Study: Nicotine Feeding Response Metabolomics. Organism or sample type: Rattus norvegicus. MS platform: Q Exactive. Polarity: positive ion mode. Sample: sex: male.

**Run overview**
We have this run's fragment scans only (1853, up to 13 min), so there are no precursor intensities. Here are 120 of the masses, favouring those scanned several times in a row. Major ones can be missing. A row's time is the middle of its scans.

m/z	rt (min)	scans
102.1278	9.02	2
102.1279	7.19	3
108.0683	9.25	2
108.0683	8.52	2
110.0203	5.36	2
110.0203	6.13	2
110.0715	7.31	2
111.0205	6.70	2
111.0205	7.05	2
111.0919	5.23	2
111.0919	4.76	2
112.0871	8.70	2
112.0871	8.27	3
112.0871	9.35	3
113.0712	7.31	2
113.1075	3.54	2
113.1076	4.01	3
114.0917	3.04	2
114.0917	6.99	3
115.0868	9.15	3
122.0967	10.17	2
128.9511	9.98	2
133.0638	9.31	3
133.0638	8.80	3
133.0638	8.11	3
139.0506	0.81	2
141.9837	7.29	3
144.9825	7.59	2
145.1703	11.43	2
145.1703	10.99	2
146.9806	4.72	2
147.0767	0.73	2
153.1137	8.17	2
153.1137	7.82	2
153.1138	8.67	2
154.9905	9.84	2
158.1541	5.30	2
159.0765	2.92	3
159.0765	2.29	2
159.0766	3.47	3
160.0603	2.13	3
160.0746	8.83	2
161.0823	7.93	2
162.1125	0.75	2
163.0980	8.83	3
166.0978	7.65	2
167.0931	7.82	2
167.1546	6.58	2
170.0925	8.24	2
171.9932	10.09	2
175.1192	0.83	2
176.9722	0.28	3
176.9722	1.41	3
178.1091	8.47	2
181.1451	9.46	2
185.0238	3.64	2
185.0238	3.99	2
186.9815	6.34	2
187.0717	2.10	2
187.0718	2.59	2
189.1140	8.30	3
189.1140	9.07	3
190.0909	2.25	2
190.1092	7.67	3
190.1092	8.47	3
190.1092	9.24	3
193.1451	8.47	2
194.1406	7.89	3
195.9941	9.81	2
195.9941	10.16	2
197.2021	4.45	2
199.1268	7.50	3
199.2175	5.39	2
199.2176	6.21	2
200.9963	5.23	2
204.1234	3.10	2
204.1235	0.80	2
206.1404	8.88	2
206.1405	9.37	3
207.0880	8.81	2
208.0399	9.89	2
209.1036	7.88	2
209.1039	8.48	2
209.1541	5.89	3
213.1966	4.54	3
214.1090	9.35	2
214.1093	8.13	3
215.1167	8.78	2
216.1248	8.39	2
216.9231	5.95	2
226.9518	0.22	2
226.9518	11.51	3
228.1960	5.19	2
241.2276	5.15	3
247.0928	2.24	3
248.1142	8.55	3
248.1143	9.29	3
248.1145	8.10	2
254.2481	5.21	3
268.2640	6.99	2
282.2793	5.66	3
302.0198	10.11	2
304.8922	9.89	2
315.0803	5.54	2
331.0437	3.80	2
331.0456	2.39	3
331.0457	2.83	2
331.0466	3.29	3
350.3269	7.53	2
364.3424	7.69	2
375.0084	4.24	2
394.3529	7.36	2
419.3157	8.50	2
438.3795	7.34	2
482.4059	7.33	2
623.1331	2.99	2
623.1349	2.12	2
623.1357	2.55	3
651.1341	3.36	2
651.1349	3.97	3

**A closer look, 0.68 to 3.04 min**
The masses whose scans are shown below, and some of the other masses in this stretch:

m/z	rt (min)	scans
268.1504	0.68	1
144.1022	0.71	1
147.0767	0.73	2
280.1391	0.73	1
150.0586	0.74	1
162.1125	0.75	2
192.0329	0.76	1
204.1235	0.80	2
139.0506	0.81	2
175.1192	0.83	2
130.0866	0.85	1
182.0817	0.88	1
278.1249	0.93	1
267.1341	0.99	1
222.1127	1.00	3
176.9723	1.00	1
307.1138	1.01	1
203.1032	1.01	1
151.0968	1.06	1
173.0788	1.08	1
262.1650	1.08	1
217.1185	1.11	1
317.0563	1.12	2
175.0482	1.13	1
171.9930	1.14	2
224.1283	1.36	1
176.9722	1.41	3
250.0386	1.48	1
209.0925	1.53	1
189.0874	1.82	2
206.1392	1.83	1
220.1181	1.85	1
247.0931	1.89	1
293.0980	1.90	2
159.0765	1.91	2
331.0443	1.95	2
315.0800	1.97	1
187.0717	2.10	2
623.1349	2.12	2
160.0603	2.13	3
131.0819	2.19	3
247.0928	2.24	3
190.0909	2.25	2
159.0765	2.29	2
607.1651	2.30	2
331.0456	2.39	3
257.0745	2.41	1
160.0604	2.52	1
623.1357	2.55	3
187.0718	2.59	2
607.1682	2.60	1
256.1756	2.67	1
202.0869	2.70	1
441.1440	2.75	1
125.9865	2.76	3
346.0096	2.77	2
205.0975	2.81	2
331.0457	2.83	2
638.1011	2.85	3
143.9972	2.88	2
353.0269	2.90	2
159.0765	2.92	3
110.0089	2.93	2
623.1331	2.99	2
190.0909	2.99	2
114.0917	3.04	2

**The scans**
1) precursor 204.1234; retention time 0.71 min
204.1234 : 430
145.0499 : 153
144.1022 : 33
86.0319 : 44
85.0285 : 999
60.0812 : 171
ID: C9H18NO4, seen as [M]+. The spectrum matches Acetylcarnitine, C(C(=O)O)C(C[N+](C)(C)C)OC(C)=O (MSI level 2). No standard was run, so an isomer is possible. Belongs to Lipids and lipid-like molecules / Fatty Acyls.
Assigned peaks: m/z 60.0812 C3H10N+ protonated trimethylamine; m/z 85.0285 C4H5O2+ acylcarnitine marker; m/z 144.1022 C7H14NO2+ (C2H4O2 lost); m/z 145.0499 C6H9O4+ (*CC(CC(=O)O)OC(C)=O); m/z 204.1234 precursor

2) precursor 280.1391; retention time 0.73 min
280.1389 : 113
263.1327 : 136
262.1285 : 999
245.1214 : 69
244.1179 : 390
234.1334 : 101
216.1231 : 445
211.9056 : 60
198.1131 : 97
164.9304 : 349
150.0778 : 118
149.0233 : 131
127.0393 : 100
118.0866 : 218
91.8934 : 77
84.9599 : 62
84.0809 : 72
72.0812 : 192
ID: Ion C11H22NO7+, likely [M+H]+ of C11H21NO7; structure open. Confidence 0.97. Likely class: Carboxylic acids and derivatives.
Assigned peaks: m/z 72.0812 C4H10N+; m/z 84.0809 C5H10N+; m/z 118.0866 C5H12NO2+; m/z 127.0393 C6H7O3+; m/z 149.0233 C8H5O3+; m/z 198.1131 C10H16NO3+; m/z 216.1231 C10H18NO4+ (CH2O2 + H2O lost); m/z 234.1334 C10H20NO5+ (CH2O2 lost); m/z 244.1179 C11H18NO5+ (2 H2O lost); m/z 262.1285 C11H20NO6+ (H2O lost); m/z 280.1389 precursor

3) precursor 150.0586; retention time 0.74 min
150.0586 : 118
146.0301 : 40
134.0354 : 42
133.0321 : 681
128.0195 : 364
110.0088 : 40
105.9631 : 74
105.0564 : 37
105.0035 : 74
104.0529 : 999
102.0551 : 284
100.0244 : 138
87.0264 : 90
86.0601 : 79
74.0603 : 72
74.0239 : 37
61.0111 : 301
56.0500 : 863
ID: [M+H]+, C5H11NO2S, CSCCC(N)C(=O)O, Methionine [level 2].
Assigned peaks: m/z 56.0500 C3H6N+ (C2H6O2S lost); m/z 61.0111 C2H5S+ (C3H7NO2 lost); m/z 74.0239 C2H4NO2+ (C3H8S lost); m/z 74.0603 C3H8NO+ (C2H4OS lost); m/z 87.0264 C4H7S+ (CH5NO2 lost); m/z 102.0551 C4H8NO2+ (CH4S lost); m/z 104.0529 C4H10NS+ (CH2O2 lost); m/z 133.0321 C5H9O2S+ (NH3 lost); m/z 150.0586 precursor

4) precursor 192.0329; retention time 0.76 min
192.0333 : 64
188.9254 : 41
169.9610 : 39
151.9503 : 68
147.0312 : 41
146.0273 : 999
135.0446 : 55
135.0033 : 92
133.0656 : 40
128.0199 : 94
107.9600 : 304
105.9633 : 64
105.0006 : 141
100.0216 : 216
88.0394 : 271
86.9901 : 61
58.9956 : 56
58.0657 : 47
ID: Ion C6H10NO4S+, likely [M+H]+ of C6H9NO4S; structure open. Confidence 0.99. Likely class: Carboxylic acids and derivatives.
Candidates for C6H9NO4S [M+H]+, with the chance of each: 2-methyl-1,3-thiazolidine-2,4-dicarboxylic acid, CC1(C(=O)O)NC(C(=O)O)CS1, p=0.49; 2-(carboxymethyl)-1,3-thiazolidine-4-carboxylic acid, O=C(O)CC1NC(C(=O)O)CS1, p=0.10; 2-methyl-1,3-thiazolidine-2,5-dicarboxylic acid, CC1(C(=O)O)NCC(C(=O)O)S1, p=0.05; thiomorpholine-2,5-dicarboxylic acid, O=C(O)C1CSC(C(=O)O)CN1, p=0.05; something else, p=0.31
Assigned peaks: m/z 58.0657 C3H8N+; m/z 58.9956 C2H3S+; m/z 86.9901 C3H3OS+; m/z 88.0394 C3H6NO2+; m/z 100.0216 C4H6NS+ (C2H4O4 lost); m/z 105.0006 C3H5O2S+ (C3H5NO2 lost); m/z 146.0273 C5H8NO2S+ (CH2O2 lost); m/z 192.0333 precursor

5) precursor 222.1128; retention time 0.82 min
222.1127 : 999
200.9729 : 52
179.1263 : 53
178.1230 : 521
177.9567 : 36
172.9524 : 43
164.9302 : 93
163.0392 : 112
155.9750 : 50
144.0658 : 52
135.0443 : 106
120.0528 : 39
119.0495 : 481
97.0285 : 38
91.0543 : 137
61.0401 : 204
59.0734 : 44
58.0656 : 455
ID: Composition C12H16NO3+; not identified further. Confidence 1.00.
Assigned peaks: m/z 58.0656 C3H8N+; m/z 91.0543 C7H7+; m/z 97.0285 C5H5O2+; m/z 119.0495 C8H7O+; m/z 135.0443 C8H7O2+ (C4H9NO lost); m/z 144.0658 C6H10NO3+ (C6H6 lost); m/z 163.0392 C9H7O3+ (C3H9N lost); m/z 178.1230 C11H16NO+ (CO2 lost); m/z 222.1127 precursor

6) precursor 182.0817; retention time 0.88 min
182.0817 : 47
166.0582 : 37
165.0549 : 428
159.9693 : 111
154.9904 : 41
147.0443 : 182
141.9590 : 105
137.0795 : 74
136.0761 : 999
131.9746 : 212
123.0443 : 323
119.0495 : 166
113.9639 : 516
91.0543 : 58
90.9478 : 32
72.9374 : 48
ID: Best structure, with high confidence: Tyrosine, NC(Cc1ccc(O)cc1)C(=O)O (C9H11NO3, [M+H]+). Confidence 0.95.
Candidates for C9H11NO3 [M+H]+, with the chance of each: Tyrosine, NC(Cc1ccc(O)cc1)C(=O)O, p=0.95; something else, p=0.05
Assigned peaks: m/z 91.0543 C7H7+ benzyl/tropylium; m/z 119.0495 C8H7O+ (CH5NO2 lost); m/z 123.0443 C7H7O2+ (C2H5NO lost); m/z 136.0761 C8H10NO+ tyrosine immonium; m/z 147.0443 C9H7O2+ (H2O + NH3 lost); m/z 165.0549 C9H9O3+ (NH3 lost); m/z 182.0817 precursor

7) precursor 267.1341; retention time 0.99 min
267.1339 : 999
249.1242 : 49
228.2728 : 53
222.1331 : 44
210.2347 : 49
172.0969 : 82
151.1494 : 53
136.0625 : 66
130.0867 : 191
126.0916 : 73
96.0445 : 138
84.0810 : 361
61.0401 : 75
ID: Tentative composition C13H19N2O4+. Confidence 0.78.
Assigned peaks: m/z 84.0810 C5H10N+; m/z 96.0445 C5H6NO+; m/z 126.0916 C7H12NO+; m/z 130.0867 C6H12NO2+; m/z 136.0625 C7H8N2O+•; m/z 151.1494 C11H19+; m/z 172.0969 C8H14NO3+ (C5H5NO lost); m/z 249.1242 C13H17N2O3+ (H2O lost); m/z 267.1339 precursor

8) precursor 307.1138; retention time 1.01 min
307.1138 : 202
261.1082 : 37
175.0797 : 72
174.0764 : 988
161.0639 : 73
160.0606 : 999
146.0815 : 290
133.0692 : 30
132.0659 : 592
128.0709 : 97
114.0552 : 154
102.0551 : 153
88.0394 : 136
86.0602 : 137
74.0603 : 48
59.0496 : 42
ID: Ion C11H19N2O8+, likely [M+H]+ of C11H18N2O8; structure open. Confidence 1.00. Likely class: Carboxylic acids and derivatives.
Candidates for C11H18N2O8 [M+H]+, with the chance of each: CC(C(=O)O)N(CCN(CC(=O)O)CC(=O)O)CC(=O)O, p=0.14; COC(=O)CN(CCN(CC(=O)O)CC(=O)O)CC(=O)O (in silico), p=0.04; CC(CN(CC(=O)O)CC(=O)O)N(CC(=O)O)CC(=O)O, p=0.03; something else, p=0.79
Assigned peaks: m/z 59.0496 C3H7O+; m/z 74.0603 C3H8NO+; m/z 86.0602 C4H8NO+; m/z 88.0394 C3H6NO2+; m/z 102.0551 C4H8NO2+; m/z 114.0552 C5H8NO2+; m/z 128.0709 C6H10NO2+; m/z 132.0659 C5H10NO3+; m/z 146.0815 C6H12NO3+; m/z 160.0606 C6H10NO4+; m/z 174.0764 C7H12NO4+; m/z 307.1138 precursor

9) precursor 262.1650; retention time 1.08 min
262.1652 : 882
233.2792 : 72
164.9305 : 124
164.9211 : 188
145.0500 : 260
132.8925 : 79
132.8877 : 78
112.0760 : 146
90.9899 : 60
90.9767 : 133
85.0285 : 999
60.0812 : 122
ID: acylcarnitine; CAR 5:0;O; C12H23NO5; [M+H]+.
Assigned peaks: m/z 60.0812 C3H10N+; m/z 85.0285 C4H5O2+; m/z 112.0760 C6H10NO+; m/z 145.0500 C6H9O4+; m/z 262.1652 precursor

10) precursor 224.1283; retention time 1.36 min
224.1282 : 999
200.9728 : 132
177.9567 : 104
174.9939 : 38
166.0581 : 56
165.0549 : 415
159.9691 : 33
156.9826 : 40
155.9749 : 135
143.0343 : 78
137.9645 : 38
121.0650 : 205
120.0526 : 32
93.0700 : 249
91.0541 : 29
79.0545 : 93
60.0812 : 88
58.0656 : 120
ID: Composition C12H18NO3+; not identified further. Confidence 1.00.
Assigned peaks: m/z 58.0656 C3H8N+; m/z 60.0812 C3H10N+; m/z 79.0545 C6H7+; m/z 91.0541 C7H7+; m/z 93.0700 C7H9+; m/z 121.0650 C8H9O+; m/z 165.0549 C9H9O3+ (C3H9N lost); m/z 224.1282 precursor

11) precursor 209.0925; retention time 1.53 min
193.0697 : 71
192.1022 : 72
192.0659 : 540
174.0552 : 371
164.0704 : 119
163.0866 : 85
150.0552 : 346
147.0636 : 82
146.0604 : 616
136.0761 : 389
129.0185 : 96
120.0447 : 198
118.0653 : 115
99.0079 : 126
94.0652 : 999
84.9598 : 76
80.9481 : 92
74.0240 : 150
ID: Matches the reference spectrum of Kynurenine. Formula C10H12N2O3, ion [M+H]+, structure Nc1ccccc1C(=O)CC(N)C(=O)O.
Assigned peaks: m/z 74.0240 C2H4NO2+; m/z 94.0652 C6H8N+ (*c1ccccc1N); m/z 99.0079 C4H3O3+; m/z 118.0653 C8H8N+ (C2H5NO3 lost); m/z 120.0447 C7H6NO+ (*C(=O)c1ccccc1N); m/z 136.0761 C8H10NO+ (*CC(=O)c1ccccc1N); m/z 146.0604 C9H8NO+ (CH5NO2 lost); m/z 150.0552 C8H8NO2+ (C2H5NO lost); m/z 163.0866 C9H11N2O+ (CH2O2 lost); m/z 164.0704 C9H10NO2+ (CH3NO lost); m/z 174.0552 C10H8NO2+ (H2O + NH3 lost); m/z 192.0659 C10H10NO3+ (NH3 lost)

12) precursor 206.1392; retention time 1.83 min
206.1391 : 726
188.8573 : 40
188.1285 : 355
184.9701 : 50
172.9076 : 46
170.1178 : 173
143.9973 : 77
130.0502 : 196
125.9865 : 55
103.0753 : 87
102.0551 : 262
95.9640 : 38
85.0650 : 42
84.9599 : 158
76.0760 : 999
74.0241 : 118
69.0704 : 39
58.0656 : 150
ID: Tentative: Dexpanthenol (C9H19NO4, [M+H]+), CC(C)(CO)C(O)C(=O)NCCCO, or a close isomer. Compound class: Fatty Acyls.
Assigned peaks: m/z 58.0656 C3H8N+; m/z 69.0704 C5H9+; m/z 74.0241 C2H4NO2+; m/z 76.0760 C3H10NO+; m/z 85.0650 C5H9O+; m/z 102.0551 C4H8NO2+; m/z 103.0753 C5H11O2+; m/z 170.1178 C9H16NO2+ (2 H2O lost); m/z 188.1285 C9H18NO3+ (H2O lost); m/z 206.1391 precursor

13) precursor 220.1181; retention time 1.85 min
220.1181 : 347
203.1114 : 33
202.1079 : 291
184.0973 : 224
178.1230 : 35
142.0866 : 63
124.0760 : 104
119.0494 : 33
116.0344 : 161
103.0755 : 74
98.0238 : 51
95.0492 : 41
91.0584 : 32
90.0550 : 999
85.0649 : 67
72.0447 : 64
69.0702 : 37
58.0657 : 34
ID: Neutral formula C9H17NO5 ([M+H]+); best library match pantothenic acid, SMILES CC(C)(CO)C(O)C(=O)NCCC(=O)O. A positional isomer or stereoisomer could give the same spectrum.
Assigned peaks: m/z 69.0702 C5H9+; m/z 72.0447 C3H6NO+; m/z 85.0649 C5H9O+; m/z 90.0550 C3H8NO2+; m/z 95.0492 C6H7O+; m/z 98.0238 C4H4NO2+; m/z 103.0755 C5H11O2+ (*C(O)C(C)(C)CO); m/z 116.0344 C4H6NO3+ (*C(=O)NCCC(=O)O); m/z 124.0760 C7H10NO+; m/z 142.0866 C7H12NO2+ (C2H6O3 lost); m/z 184.0973 C9H14NO3+ (2 H2O lost); m/z 202.1079 C9H16NO4+ (H2O lost); m/z 220.1181 precursor

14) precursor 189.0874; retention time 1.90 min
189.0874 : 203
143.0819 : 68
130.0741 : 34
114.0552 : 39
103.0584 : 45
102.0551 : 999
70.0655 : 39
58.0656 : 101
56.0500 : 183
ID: Composition C7H13N2O4+; not identified further. Confidence 1.00. Likely class: Carboxylic acids and derivatives. Possibly formed in the source.
Assigned peaks: m/z 56.0500 C3H6N+; m/z 58.0656 C3H8N+; m/z 102.0551 C4H8NO2+ (C3H5NO2 lost); m/z 143.0819 C6H11N2O2+ (CH2O2 lost); m/z 189.0874 precursor

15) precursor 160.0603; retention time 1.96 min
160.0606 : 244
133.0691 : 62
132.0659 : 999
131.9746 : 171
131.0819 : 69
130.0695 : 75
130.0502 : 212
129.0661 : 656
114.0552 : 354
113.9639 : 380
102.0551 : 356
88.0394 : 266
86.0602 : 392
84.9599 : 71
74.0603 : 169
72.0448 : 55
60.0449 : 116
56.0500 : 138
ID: Composition C6H10NO4+; not identified further. Possibly formed in the source. Confidence 0.98.
Assigned peaks: m/z 56.0500 C3H6N+; m/z 60.0449 C2H6NO+; m/z 72.0448 C3H6NO+ (C3H4O3 lost); m/z 74.0603 C3H8NO+ (C3H2O3 lost); m/z 86.0602 C4H8NO+ (C2H2O3 lost); m/z 88.0394 C3H6NO2+ (C3H4O2 lost); m/z 102.0551 C4H8NO2+ (C2H2O2 lost); m/z 114.0552 C5H8NO2+ (CH2O2 lost); m/z 130.0502 C5H8NO3+ (CH2O lost); m/z 132.0659 C5H10NO3+ (CO lost); m/z 160.0606 precursor

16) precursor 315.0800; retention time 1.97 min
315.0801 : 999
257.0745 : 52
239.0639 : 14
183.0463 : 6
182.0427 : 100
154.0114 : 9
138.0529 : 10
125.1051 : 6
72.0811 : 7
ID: EDTA, C10H16N2O8, [M+Na]+, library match (level 2). SMILES O=C(O)CN(CCN(CC(=O)O)CC(=O)O)CC(=O)O Isomers are not excluded. Compound class: Carboxylic acids and derivatives.
Assigned peaks: m/z 72.0811 C4H10N+; m/z 138.0529 C5H9NNaO2+; m/z 154.0114 C4H5NNaO4+; m/z 182.0427 C6H9NNaO4+; m/z 239.0639 C8H12N2NaO5+ (C2H4O3 lost); m/z 257.0745 C8H14N2NaO6+ (C2H2O2 lost); m/z 315.0801 precursor

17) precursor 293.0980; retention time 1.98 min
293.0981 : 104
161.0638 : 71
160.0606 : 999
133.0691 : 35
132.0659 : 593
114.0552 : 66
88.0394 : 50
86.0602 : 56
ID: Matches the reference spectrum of EDTA. Formula C10H16N2O8, ion [M+H]+, structure O=C(O)CN(CCN(CC(=O)O)CC(=O)O)CC(=O)O. Belongs to Organic acids and derivatives / Carboxylic acids and derivatives.
Assigned peaks: m/z 86.0602 C4H8NO+; m/z 88.0394 C3H6NO2+; m/z 114.0552 C5H8NO2+; m/z 132.0659 C5H10NO3+; m/z 160.0606 C6H10NO4+ (*CCN(CC(=O)O)CC(=O)O); m/z 293.0981 precursor

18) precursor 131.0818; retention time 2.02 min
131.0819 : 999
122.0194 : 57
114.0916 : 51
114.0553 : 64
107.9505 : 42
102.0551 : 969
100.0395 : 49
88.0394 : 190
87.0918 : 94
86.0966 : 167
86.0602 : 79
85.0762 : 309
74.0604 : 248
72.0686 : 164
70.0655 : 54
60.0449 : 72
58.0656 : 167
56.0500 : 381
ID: Ion C5H11N2O2+, likely [M+H]+ of C5H10N2O2; structure open. Confidence 0.87.
Candidates for C5H10N2O2 [M+H]+, with the chance of each: 2-imidazolidin-1-ylacetic acid, O=C(O)CN1CCNC1, p=0.26; something else, p=0.74
Assigned peaks: m/z 56.0500 C3H6N+ (C2H5NO2 lost); m/z 58.0656 C3H8N+ (C2H3NO2 lost); m/z 60.0449 C2H6NO+ (C3H5NO lost); m/z 70.0655 C4H8N+ (CH3NO2 lost); m/z 74.0604 C3H8NO+ (C2H3NO lost); m/z 85.0762 C4H9N2+ (CH2O2 lost); m/z 86.0602 C4H8NO+ (CH3NO lost); m/z 87.0918 C4H11N2+ (CO2 lost); m/z 88.0394 C3H6NO2+ (C2H5N lost); m/z 100.0395 C4H6NO2+ (CH5N lost); m/z 102.0551 C4H8NO2+ (CH3N lost); m/z 114.0553 C5H8NO2+ (NH3 lost); m/z 131.0819 precursor

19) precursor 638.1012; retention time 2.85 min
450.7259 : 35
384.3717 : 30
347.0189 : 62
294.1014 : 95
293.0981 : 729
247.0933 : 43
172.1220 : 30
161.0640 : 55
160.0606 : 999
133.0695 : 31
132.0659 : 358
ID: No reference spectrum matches. No confident formula. Small ions: 160.0606 C6H10NO4+, 132.0659 C5H10NO3+.

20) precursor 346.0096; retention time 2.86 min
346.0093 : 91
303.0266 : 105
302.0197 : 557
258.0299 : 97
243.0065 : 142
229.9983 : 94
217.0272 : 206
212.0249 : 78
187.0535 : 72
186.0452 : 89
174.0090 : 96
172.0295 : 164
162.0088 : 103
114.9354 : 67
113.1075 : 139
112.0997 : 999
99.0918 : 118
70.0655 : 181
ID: Reads as iron adduct ion (FeC10H14N2O8+). A better scan would help confirm this. Confidence 0.70.

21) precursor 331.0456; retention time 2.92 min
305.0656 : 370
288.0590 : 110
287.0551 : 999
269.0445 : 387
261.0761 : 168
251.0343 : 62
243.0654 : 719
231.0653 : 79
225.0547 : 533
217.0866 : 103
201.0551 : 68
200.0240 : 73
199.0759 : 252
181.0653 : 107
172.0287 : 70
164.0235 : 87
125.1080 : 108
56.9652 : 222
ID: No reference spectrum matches. Candidate ion formulas, none certain: C16H11O8+, score 0.73. If C16H11O8+: peaks explained: 287.0551 C15H11O6+, 269.0445 C15H9O5+, 243.0654 C14H11O4+, 231.0653 C13H11O4+, 225.0547 C14H9O3+, 201.0551 C12H9O3+, 199.0759 C13H11O2+, 181.0653 C13H9O+. Mass differences fit CO2 to 287.0551.

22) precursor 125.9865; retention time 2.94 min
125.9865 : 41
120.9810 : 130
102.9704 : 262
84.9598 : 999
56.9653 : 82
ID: Reads as calcium adduct ion (CaC3H4NO2+). Confidence 0.65.

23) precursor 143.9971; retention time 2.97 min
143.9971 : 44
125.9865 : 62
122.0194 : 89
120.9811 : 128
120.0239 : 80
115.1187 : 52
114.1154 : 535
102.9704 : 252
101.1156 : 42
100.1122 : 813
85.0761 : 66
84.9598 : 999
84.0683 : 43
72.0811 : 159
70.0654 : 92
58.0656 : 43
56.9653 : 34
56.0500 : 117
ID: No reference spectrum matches. No confident formula.

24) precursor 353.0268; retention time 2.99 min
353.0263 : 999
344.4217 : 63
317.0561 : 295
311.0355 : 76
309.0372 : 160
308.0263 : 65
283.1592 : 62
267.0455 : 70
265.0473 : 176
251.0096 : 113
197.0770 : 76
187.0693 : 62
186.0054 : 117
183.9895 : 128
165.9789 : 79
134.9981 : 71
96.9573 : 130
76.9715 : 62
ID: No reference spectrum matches. No confident formula. Mass differences fit CO2 to 309.0372.

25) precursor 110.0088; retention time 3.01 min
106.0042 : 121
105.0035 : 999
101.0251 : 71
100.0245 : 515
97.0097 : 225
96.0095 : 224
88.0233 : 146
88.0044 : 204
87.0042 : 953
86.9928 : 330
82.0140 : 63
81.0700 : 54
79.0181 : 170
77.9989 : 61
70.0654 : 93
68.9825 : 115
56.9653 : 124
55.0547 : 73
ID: Reads as magnesium adduct ion (MgC3H4NO2+). Confidence 0.94.

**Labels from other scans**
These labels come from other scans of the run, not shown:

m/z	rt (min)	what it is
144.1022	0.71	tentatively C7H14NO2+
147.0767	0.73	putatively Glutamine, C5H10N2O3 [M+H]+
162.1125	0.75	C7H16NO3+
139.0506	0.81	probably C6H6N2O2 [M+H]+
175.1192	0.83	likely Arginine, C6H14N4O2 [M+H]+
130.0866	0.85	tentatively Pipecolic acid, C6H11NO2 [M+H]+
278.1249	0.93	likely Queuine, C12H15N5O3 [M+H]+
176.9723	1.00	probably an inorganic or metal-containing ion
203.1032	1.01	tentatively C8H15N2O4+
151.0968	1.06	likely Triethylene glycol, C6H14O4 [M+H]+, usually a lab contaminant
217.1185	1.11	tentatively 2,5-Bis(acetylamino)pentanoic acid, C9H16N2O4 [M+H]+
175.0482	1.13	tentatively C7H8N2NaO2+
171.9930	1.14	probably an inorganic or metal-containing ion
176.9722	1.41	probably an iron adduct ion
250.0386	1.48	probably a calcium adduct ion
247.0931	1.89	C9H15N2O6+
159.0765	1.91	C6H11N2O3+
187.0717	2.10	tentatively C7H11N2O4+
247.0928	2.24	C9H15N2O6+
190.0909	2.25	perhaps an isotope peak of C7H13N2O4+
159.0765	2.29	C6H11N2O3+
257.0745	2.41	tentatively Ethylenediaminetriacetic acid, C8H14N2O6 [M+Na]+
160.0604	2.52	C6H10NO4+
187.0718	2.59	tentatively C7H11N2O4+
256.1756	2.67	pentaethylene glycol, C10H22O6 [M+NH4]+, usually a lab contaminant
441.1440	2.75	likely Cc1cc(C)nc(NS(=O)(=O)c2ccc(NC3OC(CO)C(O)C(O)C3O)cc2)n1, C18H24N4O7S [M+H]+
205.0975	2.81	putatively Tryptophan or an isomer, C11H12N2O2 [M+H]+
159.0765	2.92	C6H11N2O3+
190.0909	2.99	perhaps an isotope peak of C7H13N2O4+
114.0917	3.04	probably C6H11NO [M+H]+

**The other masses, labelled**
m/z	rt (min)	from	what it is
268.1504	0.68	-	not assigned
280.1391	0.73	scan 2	probably C11H21NO7 [M+H]+
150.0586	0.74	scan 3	putatively Methionine, C5H11NO2S [M+H]+
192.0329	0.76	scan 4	probably C6H9NO4S [M+H]+
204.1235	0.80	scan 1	putatively Acetylcarnitine, C9H18NO4 [M]+
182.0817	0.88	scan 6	Tyrosine, C9H11NO3 [M+H]+
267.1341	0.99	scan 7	tentatively C13H19N2O4+
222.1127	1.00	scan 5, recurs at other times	C12H16NO3+ (perhaps background, or a peak's tail)
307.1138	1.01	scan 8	probably C11H18N2O8 [M+H]+
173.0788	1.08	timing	probably [M+Na]+ of the molecule that gives 151.0968 (likely Triethylene glycol), usually a lab contaminant
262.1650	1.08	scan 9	CAR 5:0;O, C12H23NO5 [M+H]+
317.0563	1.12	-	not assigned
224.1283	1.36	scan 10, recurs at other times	C12H18NO3+ (perhaps background, or a peak's tail)
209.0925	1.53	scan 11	putatively Kynurenine, C10H12N2O3 [M+H]+
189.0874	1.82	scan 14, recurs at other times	C7H13N2O4+ (perhaps background, or a peak's tail)
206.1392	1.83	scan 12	tentatively Dexpanthenol or an isomer, C9H19NO4 [M+H]+
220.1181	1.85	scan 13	putatively pantothenic acid, C9H17NO5 [M+H]+
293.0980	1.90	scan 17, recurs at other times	putatively EDTA, C10H16N2O8 [M+H]+, usually a lab contaminant (perhaps background, or a peak's tail)
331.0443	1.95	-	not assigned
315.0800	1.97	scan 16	putatively EDTA, C10H16N2O8 [M+Na]+, usually a lab contaminant
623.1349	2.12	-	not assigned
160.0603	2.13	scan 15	C6H10NO4+
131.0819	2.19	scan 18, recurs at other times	probably C5H10N2O2 [M+H]+ (perhaps background, or a peak's tail)
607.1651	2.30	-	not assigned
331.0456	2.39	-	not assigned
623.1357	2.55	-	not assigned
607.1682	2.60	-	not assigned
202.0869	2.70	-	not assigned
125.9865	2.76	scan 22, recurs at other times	probably a calcium adduct ion (perhaps background, or a peak's tail)
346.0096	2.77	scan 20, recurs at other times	probably an iron adduct ion (perhaps background, or a peak's tail)
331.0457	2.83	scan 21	not assigned
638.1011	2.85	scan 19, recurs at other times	not assigned (perhaps background, or a peak's tail)
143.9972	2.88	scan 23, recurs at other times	not assigned (perhaps background, or a peak's tail)
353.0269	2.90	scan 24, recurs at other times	not assigned (perhaps background, or a peak's tail)
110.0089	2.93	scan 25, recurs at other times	probably a magnesium adduct ion (perhaps background, or a peak's tail)
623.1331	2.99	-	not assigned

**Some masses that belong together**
- At 1.06 min, 2 masses probably come from one molecule, likely Triethylene glycol (C6H14O4), usually a lab contaminant: 151.0968 [M+H]+ and 173.0788 [M+Na]+.